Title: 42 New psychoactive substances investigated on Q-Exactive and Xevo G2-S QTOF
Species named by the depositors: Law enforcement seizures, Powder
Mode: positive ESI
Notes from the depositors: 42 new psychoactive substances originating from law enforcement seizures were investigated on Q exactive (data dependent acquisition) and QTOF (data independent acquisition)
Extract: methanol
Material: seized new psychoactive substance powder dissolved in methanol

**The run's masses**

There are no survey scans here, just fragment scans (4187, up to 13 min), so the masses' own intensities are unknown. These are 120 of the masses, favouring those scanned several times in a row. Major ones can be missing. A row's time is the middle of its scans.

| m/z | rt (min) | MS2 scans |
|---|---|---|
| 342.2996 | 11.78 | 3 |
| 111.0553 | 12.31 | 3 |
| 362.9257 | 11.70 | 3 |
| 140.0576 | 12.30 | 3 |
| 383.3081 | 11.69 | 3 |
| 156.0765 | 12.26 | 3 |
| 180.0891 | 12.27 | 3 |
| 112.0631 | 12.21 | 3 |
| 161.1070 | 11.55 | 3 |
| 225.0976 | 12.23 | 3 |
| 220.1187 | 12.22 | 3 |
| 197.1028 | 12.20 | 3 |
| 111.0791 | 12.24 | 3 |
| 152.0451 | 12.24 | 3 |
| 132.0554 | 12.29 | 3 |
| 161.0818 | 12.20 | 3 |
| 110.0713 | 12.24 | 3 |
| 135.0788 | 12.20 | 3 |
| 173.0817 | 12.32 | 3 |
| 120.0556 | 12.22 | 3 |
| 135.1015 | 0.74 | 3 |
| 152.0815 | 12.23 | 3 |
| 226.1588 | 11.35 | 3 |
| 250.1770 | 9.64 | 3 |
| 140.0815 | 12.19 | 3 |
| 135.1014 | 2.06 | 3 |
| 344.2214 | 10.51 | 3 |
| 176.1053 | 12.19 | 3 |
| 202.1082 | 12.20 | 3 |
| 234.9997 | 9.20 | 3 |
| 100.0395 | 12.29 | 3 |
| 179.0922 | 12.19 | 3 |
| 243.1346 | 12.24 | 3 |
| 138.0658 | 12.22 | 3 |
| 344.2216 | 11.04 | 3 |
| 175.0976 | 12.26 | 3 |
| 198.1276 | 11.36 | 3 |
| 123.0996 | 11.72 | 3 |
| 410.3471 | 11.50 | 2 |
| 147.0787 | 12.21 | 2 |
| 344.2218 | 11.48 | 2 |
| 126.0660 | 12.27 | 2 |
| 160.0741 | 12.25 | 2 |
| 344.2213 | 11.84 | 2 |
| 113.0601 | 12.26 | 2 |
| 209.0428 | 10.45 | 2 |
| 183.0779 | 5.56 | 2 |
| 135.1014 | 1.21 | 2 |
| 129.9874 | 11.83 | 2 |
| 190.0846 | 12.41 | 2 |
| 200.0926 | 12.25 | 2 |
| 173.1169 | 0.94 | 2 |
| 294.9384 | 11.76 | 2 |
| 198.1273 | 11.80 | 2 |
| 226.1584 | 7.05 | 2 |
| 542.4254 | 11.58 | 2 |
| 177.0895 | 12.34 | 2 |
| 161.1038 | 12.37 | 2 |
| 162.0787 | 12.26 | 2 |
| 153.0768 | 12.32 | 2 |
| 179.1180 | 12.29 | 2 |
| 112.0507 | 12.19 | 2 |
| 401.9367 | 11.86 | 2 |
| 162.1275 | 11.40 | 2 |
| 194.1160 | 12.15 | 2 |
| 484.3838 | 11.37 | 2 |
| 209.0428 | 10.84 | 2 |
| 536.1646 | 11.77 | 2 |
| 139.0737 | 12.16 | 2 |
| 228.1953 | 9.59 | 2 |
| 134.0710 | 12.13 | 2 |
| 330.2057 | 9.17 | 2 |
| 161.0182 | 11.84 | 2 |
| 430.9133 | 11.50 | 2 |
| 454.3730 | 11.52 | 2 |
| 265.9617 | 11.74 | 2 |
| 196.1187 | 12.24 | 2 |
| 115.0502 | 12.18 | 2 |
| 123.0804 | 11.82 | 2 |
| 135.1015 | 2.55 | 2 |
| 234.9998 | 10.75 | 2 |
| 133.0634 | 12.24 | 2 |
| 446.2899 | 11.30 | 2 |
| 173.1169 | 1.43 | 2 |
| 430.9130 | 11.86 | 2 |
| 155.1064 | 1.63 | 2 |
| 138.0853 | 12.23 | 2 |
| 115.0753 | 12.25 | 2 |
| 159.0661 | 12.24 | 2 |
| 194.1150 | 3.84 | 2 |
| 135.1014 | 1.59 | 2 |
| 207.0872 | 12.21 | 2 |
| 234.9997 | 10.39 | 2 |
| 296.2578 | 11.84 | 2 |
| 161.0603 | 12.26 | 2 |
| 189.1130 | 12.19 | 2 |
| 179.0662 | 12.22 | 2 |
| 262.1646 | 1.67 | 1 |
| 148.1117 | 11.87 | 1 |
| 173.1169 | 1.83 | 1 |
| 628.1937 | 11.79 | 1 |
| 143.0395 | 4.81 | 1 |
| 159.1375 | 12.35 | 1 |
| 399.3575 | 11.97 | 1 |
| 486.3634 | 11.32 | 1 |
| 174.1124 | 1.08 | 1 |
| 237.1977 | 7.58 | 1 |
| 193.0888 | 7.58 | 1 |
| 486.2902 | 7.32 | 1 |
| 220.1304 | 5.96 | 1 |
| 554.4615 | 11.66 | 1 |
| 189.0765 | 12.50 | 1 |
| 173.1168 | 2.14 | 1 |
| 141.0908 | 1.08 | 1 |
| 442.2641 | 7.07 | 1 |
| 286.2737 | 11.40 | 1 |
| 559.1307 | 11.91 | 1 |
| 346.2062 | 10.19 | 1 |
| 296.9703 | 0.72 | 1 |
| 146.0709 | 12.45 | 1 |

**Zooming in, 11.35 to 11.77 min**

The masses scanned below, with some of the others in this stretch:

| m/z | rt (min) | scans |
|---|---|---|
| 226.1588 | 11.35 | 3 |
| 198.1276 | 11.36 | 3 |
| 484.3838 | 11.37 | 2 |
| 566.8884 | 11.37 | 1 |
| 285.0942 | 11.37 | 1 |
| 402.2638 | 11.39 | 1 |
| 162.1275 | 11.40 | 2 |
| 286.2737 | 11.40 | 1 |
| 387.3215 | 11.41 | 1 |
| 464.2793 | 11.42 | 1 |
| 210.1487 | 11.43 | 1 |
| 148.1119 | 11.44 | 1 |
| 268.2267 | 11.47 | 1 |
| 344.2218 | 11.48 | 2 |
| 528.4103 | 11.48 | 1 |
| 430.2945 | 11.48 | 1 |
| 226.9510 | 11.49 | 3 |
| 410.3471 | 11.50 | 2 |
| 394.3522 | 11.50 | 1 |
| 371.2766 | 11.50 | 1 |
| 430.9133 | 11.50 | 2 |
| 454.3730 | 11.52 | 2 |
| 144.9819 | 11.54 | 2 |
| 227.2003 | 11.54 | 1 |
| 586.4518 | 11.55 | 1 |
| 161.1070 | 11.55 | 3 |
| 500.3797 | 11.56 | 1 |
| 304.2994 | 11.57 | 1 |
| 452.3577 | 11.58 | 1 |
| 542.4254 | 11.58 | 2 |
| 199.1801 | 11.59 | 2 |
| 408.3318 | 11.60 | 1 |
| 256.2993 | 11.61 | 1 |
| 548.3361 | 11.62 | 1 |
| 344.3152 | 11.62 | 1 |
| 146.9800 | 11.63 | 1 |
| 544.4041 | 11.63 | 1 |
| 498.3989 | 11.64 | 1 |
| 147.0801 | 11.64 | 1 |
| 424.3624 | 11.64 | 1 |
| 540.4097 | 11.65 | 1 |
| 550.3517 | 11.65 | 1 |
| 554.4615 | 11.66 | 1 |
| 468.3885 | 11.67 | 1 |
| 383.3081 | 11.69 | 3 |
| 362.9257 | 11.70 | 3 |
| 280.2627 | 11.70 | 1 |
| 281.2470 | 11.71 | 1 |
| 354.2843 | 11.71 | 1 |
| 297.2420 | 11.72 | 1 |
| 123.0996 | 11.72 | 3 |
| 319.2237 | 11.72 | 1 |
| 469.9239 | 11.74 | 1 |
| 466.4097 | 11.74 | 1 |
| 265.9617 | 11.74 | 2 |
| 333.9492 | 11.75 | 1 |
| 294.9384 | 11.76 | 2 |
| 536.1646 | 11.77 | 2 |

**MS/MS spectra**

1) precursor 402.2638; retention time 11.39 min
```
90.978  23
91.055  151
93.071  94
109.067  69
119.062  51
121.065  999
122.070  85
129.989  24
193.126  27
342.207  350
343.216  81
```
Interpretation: Tentative composition C24H36NO4+. (p = 0.89).
Fragment ions: 342.207 C21H28NO3+ (C3H8O lost); 121.065 C8H9O+; 93.071 C7H9+; 91.055 C7H7+
Candidates for C24H35NO4 [M+H]+, with the chance of each: CCN(CCCCCCOc1ccc(OC)c(OC)c1)Cc1ccccc1OC 11%; none of these 89%

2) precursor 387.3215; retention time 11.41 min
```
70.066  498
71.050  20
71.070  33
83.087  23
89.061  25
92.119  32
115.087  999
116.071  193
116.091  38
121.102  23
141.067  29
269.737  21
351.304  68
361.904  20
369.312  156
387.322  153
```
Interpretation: Tentatively 3-hydroxyhexadecanoyl ornithine, CCCCCCCCCCCCCC(O)CC(=O)NC(CCCN)C(=O)O or a related isomer (C21H42N2O4, [M+H]+). (p = 0.56). Class: Carboxylic acids and derivatives.
Fragment ions: 387.322 C21H43N2O4+ (precursor); 369.312 C21H41N2O3+ (H2O lost); 116.071 C5H10NO2+; 115.087 C5H11N2O+; 70.066 C4H8N+

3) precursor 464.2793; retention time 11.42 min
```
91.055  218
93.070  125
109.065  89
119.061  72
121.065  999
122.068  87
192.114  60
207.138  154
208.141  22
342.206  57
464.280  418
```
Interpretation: Tentative composition C29H38NO4+. (p = 0.68).
Fragment ions: 464.280 C29H38NO4+ (precursor); 342.206 C21H28NO3+ (C8H10O lost); 207.138 C13H19O2+; 121.065 C8H9O+; 109.065 C7H9O+; 93.070 C7H9+; 91.055 C7H7+

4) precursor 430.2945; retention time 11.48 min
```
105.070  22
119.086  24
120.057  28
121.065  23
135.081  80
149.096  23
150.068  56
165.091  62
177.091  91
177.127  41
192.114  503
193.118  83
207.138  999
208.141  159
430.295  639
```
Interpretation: Tentative composition C26H40NO4+. (p = 0.68).
Fragment ions: 430.295 C26H40NO4+ (precursor); 207.138 C13H19O2+; 192.114 C12H16O2+•; 177.127 C12H17O+; 177.091 C11H13O2+; 165.091 C10H13O2+; 135.081 C9H11O+

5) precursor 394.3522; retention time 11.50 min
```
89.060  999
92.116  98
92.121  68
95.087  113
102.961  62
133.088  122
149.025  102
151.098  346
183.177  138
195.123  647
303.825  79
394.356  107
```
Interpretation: C21H48NO5+; most likely C21H44O5 as [M+NH4]+. No structure assigned. (p = 0.89). Class: Organooxygen compounds. This scan alone may not settle the call.
Fragment ions: 394.356 C21H48NO5+ (precursor); 195.123 C8H19O5+ (C13H29N lost); 95.087 C7H11+
Candidates for C21H44O5 [M+NH4]+, with the chance of each: 2-[2-[2-(2-tridecoxyethoxy)ethoxy]ethoxy]ethanol, CCCCCCCCCCCCCOCCOCCOCCOCCO 14%; CCCCCCCCCCCC(C)OCCOCCOCCOCCO (in silico) 3%; none of these 83%

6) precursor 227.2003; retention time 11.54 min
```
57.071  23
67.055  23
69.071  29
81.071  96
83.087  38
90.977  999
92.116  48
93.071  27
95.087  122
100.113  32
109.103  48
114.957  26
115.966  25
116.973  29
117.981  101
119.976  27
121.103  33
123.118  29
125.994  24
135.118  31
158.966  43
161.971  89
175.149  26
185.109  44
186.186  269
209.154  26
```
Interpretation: Tentative composition C14H27O2+. The call may need more than this one scan. Much of the strong signal is not assigned to this ion.

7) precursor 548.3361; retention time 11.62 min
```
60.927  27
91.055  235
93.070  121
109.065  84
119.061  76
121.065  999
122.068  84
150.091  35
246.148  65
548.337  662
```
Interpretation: Low-mass fragments fit 119.061 C7H7N2+, 93.070 C7H9+, 91.055 C7H7+. Often a marker: 91.055 (benzyl or tropylium); isomers are possible.

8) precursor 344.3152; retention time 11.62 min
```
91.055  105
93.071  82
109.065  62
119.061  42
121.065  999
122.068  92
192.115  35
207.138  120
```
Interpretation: Tentative composition C20H42NO3+. (p = 0.63).
Fragment ions: 121.065 C8H9O+; 109.065 C7H9O+; 93.071 C7H9+; 91.055 C7H7+

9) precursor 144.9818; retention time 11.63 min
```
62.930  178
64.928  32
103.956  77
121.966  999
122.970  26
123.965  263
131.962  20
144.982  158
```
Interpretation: Reads as inorganic or metal-containing ion. (p = 0.80)

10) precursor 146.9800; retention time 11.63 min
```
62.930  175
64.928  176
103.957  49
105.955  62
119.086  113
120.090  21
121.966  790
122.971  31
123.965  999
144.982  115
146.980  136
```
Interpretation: Reads as inorganic or metal-containing ion. (p = 0.80)

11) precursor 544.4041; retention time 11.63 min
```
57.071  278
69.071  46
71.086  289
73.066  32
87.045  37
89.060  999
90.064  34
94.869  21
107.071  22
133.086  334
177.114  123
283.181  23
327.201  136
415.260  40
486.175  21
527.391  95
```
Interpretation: Tentatively CCCCCCCCOCCOCCOCCOCCOCCOCCOCCOCCOCCO (C26H54O10, [M+NH4]+). (p = 0.56). Class: Organooxygen compounds.
Fragment ions: 327.201 C14H31O8+; 177.114 C11H15NO+•; 133.086 C6H13O3+; 89.060 C4H9O2+; 71.086 C5H11+; 69.071 C5H9+; 57.071 C4H9+
Candidates for C26H54O10 [M+NH4]+, with the chance of each: CCCCCCCCOCCOCCOCCOCCOCCOCCOCCOCCOCCO 56%; CCCCC(CC)COCCOCCOCCOCCOCCOCCOCCOCCOCCO 7%; none of these 37%

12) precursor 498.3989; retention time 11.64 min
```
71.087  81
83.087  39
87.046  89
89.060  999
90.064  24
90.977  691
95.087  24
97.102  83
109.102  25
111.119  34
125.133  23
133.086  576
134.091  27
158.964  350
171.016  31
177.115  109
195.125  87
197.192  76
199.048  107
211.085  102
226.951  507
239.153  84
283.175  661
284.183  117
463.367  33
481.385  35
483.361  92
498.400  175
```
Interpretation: Low-mass fragments fit 97.102 C7H13+, 89.060 C4H9O2+. Often a marker: 89.060 (polyethylene glycol unit); isomers are possible.

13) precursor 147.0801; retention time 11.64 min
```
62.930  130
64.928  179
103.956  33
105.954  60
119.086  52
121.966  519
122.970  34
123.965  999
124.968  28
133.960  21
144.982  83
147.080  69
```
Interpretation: Reads as inorganic or metal-containing ion. (p = 0.80)

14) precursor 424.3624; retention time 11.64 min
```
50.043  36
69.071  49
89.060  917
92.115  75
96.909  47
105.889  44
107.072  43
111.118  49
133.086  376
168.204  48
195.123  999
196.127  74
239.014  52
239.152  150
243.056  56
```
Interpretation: Tentative composition C22H50NO6+. The call may need more than this one scan. (p = 0.58).
Fragment ions: 195.123 C8H19O5+
Candidates for C22H46O6 [M+NH4]+, with the chance of each: Laureth-5, CCCCCCCCCCCCOCCOCCOCCOCCOCCO 13%; CCCCCCCCCCC(C)OCCOCCOCCOCCOCCO 11%; CCCCCCCCCC(CC)OCCOCCOCCOCCOCCO 5%; none of these 71%

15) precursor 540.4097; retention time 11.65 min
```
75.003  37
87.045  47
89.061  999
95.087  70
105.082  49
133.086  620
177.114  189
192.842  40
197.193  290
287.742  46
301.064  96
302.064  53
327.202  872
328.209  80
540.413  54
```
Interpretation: C27H58NO9+; most likely C27H54O9 as [M+NH4]+. No structure assigned. This scan alone may not settle the call. (p = 0.90).
Fragment ions: 540.413 C27H58NO9+ (precursor); 327.202 C14H31O8+; 177.114 C11H15NO+•; 133.086 C6H13O3+

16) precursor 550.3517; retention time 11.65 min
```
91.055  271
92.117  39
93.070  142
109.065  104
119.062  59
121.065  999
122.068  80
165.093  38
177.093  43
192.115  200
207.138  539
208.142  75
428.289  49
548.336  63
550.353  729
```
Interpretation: Low-mass fragments fit 109.065 C7H9O+, 93.070 C7H9+, 91.055 C7H7+. Often a marker: 91.055 (benzyl or tropylium); isomers are possible.

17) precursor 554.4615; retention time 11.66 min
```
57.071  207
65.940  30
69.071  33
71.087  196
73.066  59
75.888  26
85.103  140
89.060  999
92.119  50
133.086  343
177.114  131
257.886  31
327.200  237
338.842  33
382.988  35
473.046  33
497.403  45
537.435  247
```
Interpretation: Tentative composition C29H64NO8+. The call may need more than this one scan. (p = 0.70).
Fragment ions: 537.435 C29H61O8+ (NH3 lost); 327.200 C14H31O8+
Candidates for C29H60O8 [M+NH4]+, with the chance of each: CCCCCCCCCCOCC(C)OCC(C)OCC(C)OCC(C)OCC(C)OCCOCCO (in silico) 14%; none of these 86%

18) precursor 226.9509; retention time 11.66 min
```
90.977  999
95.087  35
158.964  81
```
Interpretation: Reads as salt cluster ion. (p = 0.97)

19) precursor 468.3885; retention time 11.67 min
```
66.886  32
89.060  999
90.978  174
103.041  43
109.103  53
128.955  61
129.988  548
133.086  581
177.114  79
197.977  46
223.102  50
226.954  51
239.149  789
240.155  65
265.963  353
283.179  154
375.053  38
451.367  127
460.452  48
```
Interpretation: Tentative composition C24H54NO7+. (p = 0.51).
Fragment ions: 239.149 C10H23O6+
Candidates for C24H50O7 [M+NH4]+, with the chance of each: Hexaethylene glycol monododecyl ether, CCCCCCCCCCCCOCCOCCOCCOCCOCCOCCO 30%; none of these 70%

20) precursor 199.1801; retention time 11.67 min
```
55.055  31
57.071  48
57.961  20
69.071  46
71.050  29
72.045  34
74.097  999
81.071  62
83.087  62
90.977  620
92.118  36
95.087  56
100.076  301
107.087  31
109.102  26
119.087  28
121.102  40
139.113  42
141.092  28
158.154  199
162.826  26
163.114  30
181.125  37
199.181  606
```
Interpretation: Tentative composition C11H23N2O+. (p = 0.61).
Fragment ions: 199.181 C11H23N2O+ (precursor); 158.154 C9H20NO+ (C2H3N lost); 121.102 C9H13+; 100.076 C5H10NO+ (C6H13N lost); 74.097 C4H12N+ (C7H11NO lost); 69.071 C5H9+ (C6H14N2O lost); 57.071 C4H9+ (C7H14N2O lost)
Candidates for C11H22N2O [M+H]+, with the chance of each: 3-cyclohexyl-1,1-diethylurea, CCN(CC)C(=O)NC1CCCCC1 49%; none of these 51%

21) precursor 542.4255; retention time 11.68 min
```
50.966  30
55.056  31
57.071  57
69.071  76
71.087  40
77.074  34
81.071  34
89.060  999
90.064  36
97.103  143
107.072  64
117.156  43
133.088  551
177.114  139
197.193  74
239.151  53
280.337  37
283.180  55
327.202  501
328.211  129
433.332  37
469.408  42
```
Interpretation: C27H60NO9+; most likely C27H56O9 as [M+NH4]+. No structure assigned. (p = 0.89). Class: Organooxygen compounds. This scan alone may not settle the call.
Fragment ions: 327.202 C14H31O8+; 177.114 C11H15NO+•; 107.072 C4H11O3+; 89.060 C4H9O2+
Candidates for C27H56O9 [M+NH4]+, with the chance of each: CCCCCCCCCCCOCCOCCOCCOCCOCCOCCOCCOCCO 15%; CCCCCCCCCC(C)OCCOCCOCCOCCOCCOCCOCCOCCO (in silico) 8%; CCCCCCCCC(CC)OCCOCCOCCOCCOCCOCCOCCOCCO (in silico) 3%; none of these 74%

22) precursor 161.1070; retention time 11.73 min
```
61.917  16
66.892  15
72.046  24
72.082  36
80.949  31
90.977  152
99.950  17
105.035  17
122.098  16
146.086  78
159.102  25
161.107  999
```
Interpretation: Tentative composition C10H13N2+. This scan alone may not settle the call.

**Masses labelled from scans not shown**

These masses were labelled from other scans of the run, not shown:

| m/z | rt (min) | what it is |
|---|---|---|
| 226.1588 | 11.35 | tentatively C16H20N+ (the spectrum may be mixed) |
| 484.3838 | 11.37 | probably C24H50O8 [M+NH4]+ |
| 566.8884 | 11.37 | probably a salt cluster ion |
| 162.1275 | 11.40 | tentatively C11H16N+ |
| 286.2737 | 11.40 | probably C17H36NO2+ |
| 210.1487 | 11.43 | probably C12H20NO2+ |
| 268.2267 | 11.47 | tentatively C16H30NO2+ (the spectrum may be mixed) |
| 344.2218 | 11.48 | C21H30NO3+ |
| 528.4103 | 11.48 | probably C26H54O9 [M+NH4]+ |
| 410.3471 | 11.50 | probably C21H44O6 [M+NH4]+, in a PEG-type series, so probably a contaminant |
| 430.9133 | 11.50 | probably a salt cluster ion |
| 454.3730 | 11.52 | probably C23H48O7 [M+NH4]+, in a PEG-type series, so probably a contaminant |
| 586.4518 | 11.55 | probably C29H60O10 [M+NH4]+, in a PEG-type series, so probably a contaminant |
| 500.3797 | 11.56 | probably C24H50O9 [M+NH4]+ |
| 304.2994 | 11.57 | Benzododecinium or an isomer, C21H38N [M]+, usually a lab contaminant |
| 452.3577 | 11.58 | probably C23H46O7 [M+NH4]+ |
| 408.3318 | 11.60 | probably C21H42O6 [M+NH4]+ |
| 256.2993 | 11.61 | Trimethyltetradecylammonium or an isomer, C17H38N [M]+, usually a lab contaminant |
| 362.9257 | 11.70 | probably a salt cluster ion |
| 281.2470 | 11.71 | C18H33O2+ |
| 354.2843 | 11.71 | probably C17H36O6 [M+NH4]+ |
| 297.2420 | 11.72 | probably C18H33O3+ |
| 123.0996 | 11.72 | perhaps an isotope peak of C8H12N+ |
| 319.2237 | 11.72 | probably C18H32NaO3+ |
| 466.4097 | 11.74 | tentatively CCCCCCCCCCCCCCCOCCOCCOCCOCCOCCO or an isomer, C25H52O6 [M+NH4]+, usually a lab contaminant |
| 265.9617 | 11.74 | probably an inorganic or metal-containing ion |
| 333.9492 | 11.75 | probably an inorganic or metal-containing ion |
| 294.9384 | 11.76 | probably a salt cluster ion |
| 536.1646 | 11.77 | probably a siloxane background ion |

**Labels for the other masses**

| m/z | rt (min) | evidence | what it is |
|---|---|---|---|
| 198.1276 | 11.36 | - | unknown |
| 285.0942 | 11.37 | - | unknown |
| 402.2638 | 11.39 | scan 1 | tentatively C24H36NO4+ |
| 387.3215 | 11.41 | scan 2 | tentatively 3-hydroxyhexadecanoyl ornithine or an isomer, C21H42N2O4 [M+H]+ |
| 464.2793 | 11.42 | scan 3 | tentatively C29H38NO4+ |
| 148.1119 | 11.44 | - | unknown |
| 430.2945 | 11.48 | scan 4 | tentatively C26H40NO4+ |
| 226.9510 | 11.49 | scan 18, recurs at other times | probably a salt cluster ion (perhaps background, or a peak's tail) |
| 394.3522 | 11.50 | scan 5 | probably C21H44O5 [M+NH4]+ |
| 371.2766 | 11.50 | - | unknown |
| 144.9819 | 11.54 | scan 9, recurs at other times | probably an inorganic or metal-containing ion (perhaps background, or a peak's tail) |
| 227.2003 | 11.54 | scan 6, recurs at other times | tentatively C14H27O2+ (the spectrum may be mixed) (perhaps background, or a peak's tail) |
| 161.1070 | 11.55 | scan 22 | tentatively C10H13N2+ |
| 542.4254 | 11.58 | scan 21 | probably C27H56O9 [M+NH4]+, in a PEG-type series, so probably a contaminant |
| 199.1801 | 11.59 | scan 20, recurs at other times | tentatively C11H23N2O+ (perhaps background, or a peak's tail) |
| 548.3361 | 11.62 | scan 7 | unknown |
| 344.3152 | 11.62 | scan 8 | tentatively C20H42NO3+ |
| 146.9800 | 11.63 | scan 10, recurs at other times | probably an inorganic or metal-containing ion (perhaps background, or a peak's tail) |
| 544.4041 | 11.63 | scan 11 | tentatively CCCCCCCCOCCOCCOCCOCCOCCOCCOCCOCCOCCO, C26H54O10 [M+NH4]+, usually a lab contaminant |
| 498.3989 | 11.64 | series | likely an ethoxylated polymer, in a series with steps of C2H4O |
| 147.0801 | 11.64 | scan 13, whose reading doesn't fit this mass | unknown |
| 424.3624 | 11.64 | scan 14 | tentatively C22H50NO6+ |
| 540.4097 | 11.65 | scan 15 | probably C27H54O9 [M+NH4]+ |
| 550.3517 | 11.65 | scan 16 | unknown |
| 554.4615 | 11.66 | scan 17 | tentatively C29H64NO8+ |
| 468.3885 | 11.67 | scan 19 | tentatively C24H54NO7+ |
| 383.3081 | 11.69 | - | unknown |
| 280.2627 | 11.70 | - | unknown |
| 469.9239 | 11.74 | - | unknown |